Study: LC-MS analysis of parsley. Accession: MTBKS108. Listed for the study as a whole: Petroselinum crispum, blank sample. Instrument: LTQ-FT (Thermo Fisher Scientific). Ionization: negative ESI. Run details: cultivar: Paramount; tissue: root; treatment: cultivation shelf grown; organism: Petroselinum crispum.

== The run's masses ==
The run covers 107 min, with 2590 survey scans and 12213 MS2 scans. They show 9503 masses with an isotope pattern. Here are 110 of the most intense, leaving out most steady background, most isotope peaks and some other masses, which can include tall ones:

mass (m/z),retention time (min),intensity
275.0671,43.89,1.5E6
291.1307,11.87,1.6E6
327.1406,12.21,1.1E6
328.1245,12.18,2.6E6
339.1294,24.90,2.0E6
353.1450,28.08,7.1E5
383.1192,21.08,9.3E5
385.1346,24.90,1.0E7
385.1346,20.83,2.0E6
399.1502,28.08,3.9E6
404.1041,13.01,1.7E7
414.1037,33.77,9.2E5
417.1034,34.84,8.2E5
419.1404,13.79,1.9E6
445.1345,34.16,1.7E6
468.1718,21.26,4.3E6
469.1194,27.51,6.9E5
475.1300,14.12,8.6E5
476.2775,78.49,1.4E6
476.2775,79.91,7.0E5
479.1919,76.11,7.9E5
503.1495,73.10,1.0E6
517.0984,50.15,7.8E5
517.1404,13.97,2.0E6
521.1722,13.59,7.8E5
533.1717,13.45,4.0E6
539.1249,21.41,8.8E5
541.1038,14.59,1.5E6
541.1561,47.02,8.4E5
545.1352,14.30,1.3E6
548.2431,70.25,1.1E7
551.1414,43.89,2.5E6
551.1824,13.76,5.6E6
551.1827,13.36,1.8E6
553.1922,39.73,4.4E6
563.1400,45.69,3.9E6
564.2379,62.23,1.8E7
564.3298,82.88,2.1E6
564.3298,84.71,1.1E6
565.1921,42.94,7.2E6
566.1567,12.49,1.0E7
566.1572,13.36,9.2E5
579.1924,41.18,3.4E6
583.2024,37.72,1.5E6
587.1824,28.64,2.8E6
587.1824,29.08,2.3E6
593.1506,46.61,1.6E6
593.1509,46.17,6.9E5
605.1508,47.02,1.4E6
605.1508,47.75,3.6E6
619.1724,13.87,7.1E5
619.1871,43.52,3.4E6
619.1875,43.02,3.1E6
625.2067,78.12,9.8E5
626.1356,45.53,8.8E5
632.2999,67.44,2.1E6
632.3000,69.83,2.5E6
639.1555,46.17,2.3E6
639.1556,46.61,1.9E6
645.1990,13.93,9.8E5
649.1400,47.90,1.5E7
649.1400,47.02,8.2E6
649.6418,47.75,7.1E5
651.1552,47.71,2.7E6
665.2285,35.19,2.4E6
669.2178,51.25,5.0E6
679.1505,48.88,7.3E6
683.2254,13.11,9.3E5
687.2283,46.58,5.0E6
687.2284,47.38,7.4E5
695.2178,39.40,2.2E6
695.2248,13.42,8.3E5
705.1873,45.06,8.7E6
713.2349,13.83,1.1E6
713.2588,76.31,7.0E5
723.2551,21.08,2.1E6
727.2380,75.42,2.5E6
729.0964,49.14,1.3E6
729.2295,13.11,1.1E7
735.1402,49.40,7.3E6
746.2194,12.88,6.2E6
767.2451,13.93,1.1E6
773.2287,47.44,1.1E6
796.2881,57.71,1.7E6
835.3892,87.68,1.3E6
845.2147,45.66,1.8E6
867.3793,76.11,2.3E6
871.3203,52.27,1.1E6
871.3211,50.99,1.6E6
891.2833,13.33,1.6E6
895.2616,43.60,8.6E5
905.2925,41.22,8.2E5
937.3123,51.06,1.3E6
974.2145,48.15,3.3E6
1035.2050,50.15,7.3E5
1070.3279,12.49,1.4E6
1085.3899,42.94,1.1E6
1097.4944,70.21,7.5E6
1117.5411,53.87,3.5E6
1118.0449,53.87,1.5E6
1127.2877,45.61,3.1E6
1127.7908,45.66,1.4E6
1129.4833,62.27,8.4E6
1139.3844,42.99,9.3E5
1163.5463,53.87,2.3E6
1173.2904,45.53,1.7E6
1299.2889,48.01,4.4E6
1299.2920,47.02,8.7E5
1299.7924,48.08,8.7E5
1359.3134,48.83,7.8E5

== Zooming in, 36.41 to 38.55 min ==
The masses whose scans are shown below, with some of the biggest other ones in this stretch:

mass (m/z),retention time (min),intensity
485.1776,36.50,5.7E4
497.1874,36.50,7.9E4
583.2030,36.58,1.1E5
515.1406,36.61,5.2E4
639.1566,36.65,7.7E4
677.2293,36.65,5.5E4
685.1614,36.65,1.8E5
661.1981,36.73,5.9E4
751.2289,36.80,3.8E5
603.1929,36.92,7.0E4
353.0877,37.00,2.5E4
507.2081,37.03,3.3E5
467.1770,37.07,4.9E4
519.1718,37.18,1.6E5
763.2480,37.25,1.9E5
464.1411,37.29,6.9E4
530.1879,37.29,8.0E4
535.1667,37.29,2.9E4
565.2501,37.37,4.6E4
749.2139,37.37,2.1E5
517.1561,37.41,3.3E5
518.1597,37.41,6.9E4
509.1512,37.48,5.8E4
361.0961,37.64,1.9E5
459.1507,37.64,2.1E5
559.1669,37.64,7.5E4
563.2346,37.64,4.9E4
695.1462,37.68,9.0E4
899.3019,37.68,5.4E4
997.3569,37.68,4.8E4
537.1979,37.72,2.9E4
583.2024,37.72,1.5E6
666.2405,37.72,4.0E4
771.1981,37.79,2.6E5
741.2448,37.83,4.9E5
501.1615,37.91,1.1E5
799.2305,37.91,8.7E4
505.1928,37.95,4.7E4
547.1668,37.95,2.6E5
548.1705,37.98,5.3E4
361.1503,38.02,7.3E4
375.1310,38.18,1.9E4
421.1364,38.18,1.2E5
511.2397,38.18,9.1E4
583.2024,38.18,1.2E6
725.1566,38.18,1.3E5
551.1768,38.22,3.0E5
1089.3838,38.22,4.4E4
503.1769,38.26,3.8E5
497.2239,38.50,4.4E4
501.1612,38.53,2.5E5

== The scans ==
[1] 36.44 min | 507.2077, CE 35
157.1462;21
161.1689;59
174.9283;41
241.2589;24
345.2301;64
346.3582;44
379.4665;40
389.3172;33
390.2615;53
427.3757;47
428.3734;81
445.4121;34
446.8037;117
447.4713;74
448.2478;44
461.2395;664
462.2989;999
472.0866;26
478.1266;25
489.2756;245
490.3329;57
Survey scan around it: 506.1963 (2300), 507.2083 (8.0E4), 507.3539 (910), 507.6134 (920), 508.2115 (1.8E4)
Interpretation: The ion is C22H35O13-. A better scan would help confirm this. Some main peaks are unassigned, so the spectrum may be mixed.

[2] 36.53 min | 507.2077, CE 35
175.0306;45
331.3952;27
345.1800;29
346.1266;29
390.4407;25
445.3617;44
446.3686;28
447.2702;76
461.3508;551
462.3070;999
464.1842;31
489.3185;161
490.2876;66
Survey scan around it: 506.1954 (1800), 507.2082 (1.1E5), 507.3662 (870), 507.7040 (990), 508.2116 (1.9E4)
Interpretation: The ion is C22H35O13-. A better scan would help confirm this. Some main peaks are unassigned, so the spectrum may be mixed.

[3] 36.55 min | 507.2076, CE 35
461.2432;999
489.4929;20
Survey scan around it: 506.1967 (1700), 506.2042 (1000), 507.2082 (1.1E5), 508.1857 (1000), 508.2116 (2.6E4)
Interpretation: The ion is C22H35O13-. A better scan would help confirm this. Some main peaks are unassigned, so the spectrum may be mixed.

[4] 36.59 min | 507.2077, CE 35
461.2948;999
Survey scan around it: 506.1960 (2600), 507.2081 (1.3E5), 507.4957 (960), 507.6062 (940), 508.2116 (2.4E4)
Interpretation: The ion is C22H35O13-. A better scan would help confirm this. Some main peaks are unassigned, so the spectrum may be mixed.

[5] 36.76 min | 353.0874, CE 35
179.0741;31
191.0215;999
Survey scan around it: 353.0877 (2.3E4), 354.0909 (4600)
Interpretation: The ion is C16H17O9-. A better scan would help confirm this.

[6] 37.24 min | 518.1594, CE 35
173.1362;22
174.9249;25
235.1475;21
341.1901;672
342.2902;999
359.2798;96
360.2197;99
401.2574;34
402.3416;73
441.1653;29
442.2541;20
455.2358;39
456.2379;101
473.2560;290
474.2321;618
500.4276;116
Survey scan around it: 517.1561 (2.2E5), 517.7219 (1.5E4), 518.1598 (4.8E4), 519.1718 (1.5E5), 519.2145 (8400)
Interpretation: Ion formula probably C22H29O14-. The selected precursor is its M+1 isotope peak. The spectrum may be mixed.

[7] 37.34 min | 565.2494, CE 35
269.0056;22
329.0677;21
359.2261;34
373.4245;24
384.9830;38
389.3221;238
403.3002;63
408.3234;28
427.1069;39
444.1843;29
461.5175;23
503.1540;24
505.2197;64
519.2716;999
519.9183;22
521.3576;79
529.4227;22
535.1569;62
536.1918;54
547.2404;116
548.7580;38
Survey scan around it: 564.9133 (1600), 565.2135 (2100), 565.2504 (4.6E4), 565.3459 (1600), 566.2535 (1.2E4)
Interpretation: Neutral losses: H2O to 547.2404. Ion formula probably C25H41O14-. A better scan would help confirm this. Some main peaks are unassigned, so the spectrum may be mixed.

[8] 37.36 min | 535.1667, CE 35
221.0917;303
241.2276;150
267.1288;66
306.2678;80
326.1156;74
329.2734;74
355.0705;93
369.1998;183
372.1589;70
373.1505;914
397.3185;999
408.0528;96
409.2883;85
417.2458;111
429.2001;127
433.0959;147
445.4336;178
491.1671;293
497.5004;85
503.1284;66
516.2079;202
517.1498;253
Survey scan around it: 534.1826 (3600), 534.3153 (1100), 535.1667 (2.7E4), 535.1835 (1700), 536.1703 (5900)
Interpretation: Ion formula probably C22H31O15-. This ion alone may not settle the call. Some main peaks are unassigned, so the spectrum may be mixed.

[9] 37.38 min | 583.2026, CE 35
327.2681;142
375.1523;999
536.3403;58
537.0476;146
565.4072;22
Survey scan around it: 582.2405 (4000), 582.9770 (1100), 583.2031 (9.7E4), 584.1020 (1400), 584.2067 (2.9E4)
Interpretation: The ion is C27H35O14-. Estimated probability 0.92.

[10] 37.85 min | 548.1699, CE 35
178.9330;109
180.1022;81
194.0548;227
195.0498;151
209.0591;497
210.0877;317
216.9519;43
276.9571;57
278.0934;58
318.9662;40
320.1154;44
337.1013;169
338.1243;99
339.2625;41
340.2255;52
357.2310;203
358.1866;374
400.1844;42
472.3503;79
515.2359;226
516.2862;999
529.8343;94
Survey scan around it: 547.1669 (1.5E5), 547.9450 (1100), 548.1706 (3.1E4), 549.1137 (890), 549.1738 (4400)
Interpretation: The ion is C23H31O15-. The selected precursor is its M+1 isotope peak.

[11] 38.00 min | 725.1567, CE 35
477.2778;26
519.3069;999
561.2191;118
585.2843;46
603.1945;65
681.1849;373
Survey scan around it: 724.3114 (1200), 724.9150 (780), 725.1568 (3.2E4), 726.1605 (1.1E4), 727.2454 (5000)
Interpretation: Ion formula probably C31H33O20-. A better scan would help confirm this. Some main peaks are unassigned, so the spectrum may be mixed.

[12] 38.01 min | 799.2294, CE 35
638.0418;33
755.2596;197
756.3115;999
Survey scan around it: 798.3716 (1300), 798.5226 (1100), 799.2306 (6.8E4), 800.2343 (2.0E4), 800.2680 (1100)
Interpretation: Ion formula probably C35H43O21-. A better scan would help confirm this. Some main peaks are unassigned, so the spectrum may be mixed.

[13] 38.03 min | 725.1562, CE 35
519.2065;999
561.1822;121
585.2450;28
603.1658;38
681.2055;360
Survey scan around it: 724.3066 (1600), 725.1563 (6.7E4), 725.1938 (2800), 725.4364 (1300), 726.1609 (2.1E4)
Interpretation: The ion is C31H33O20-. A better scan would help confirm this.

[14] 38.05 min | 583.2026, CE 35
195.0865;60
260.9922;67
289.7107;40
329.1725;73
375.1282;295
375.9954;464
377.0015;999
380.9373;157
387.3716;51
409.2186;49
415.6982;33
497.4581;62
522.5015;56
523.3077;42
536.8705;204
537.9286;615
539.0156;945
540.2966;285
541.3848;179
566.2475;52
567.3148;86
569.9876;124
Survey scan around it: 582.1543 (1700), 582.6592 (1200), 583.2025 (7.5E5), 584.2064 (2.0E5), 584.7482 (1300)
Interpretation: Fragments: 377.0015 C12H9O14-, 375.1282 C16H23O10-, 195.0865 C7H15O6-. Ion formula probably C27H35O14-. Some main peaks are unassigned, so the spectrum may be mixed.

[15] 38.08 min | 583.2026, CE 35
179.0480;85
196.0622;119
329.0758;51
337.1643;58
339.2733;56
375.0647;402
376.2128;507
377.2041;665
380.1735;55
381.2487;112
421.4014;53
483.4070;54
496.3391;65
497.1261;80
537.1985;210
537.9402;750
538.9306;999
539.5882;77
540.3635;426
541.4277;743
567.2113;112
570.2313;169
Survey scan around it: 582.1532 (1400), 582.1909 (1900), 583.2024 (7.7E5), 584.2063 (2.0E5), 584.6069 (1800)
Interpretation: Neutral losses: CH2O2 to 537.1985. Ion formula probably C27H35O14-. A better scan would help confirm this. Some main peaks are unassigned, so the spectrum may be mixed.

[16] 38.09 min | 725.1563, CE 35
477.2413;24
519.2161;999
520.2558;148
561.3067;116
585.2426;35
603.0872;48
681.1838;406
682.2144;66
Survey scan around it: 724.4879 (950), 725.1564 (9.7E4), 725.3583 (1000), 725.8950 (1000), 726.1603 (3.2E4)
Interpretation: The ion is C31H33O20-. A better scan would help confirm this. Some main peaks are unassigned, so the spectrum may be mixed.

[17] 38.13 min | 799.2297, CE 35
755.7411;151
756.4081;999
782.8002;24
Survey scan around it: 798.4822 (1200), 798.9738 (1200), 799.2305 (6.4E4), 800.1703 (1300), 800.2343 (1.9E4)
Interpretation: Ion formula probably C35H43O21-. Some main peaks are unassigned, so the spectrum may be mixed.

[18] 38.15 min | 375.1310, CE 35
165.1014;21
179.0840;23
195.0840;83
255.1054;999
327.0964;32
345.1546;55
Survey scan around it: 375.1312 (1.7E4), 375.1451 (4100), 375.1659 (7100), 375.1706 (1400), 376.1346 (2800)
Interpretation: Ion formula probably C16H23O10-. May be an in-source fragment. Some main peaks are unassigned, so the spectrum may be mixed.

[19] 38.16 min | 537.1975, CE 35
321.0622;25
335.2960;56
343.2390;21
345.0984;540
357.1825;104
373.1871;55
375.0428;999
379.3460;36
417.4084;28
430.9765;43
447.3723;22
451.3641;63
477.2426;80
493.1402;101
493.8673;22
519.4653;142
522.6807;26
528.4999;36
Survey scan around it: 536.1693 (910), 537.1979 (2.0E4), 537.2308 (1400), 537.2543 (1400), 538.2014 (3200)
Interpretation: Ion formula probably C26H33O12-. This ion alone may not settle the call. Some main peaks are unassigned, so the spectrum may be mixed.

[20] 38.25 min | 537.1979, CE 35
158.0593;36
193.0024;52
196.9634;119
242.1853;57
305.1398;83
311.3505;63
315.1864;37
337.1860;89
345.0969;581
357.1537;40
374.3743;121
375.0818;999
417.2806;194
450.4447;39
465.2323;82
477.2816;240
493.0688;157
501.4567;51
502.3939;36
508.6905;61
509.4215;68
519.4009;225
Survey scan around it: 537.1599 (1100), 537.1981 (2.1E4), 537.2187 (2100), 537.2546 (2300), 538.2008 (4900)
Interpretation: Ion formula probably C26H33O12-. This ion alone may not settle the call. Some main peaks are unassigned, so the spectrum may be mixed.

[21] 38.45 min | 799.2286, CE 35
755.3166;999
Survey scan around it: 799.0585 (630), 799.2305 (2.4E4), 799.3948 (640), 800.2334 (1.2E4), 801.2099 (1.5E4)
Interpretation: The ion is C35H43O21-. A better scan would help confirm this. Some main peaks are unassigned, so the spectrum may be mixed.

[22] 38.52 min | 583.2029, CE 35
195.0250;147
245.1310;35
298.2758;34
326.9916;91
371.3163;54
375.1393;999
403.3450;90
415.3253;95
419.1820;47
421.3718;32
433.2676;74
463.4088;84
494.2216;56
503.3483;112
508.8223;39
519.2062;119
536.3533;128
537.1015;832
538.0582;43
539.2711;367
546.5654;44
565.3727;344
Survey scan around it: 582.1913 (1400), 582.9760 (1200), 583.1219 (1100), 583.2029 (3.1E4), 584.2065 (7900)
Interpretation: Ion formula probably C27H35O14-. Some main peaks are unassigned, so the spectrum may be mixed.

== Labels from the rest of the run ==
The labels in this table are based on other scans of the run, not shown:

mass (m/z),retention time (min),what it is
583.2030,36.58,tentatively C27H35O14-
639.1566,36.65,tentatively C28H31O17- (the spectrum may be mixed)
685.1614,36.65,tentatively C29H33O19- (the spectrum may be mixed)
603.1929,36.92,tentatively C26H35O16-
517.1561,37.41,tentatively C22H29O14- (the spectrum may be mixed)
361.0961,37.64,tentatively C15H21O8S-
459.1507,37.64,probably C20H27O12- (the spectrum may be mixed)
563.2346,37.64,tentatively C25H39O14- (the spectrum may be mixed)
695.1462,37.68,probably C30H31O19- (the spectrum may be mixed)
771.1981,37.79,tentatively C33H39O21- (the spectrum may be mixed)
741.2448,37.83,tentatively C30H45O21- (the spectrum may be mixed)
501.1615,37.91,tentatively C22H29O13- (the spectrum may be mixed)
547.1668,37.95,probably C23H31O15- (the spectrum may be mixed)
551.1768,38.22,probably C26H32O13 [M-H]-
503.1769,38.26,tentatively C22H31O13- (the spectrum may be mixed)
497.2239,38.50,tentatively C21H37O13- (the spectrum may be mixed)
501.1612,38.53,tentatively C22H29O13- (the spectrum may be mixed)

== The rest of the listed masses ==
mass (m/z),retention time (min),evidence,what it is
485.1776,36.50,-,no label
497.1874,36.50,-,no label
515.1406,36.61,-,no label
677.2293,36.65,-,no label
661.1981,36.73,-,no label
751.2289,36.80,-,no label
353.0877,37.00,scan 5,probably C16H17O9-
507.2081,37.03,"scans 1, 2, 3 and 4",probably C22H35O13- (the spectrum may be mixed)
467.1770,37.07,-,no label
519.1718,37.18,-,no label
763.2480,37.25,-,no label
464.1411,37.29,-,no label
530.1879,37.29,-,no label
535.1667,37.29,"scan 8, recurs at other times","tentatively C22H31O15- (the spectrum may be mixed) (perhaps background, or a peak's tail)"
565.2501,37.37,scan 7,tentatively C25H41O14- (the spectrum may be mixed)
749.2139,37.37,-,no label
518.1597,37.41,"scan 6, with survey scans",probably an isotope peak of 517.1561
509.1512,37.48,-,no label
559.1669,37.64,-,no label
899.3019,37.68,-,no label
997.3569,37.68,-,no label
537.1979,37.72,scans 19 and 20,tentatively C26H33O12- (the spectrum may be mixed)
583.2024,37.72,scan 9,C27H35O14-
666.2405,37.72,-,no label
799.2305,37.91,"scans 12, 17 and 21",tentatively C35H43O21- (the spectrum may be mixed)
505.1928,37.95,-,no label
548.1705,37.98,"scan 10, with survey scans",probably an isotope peak of 547.1668
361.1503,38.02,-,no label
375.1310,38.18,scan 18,tentatively C16H23O10- (the spectrum may be mixed)
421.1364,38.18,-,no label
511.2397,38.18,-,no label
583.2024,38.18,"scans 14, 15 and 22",tentatively C27H35O14- (the spectrum may be mixed)
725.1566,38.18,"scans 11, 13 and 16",tentatively C31H33O20- (the spectrum may be mixed)
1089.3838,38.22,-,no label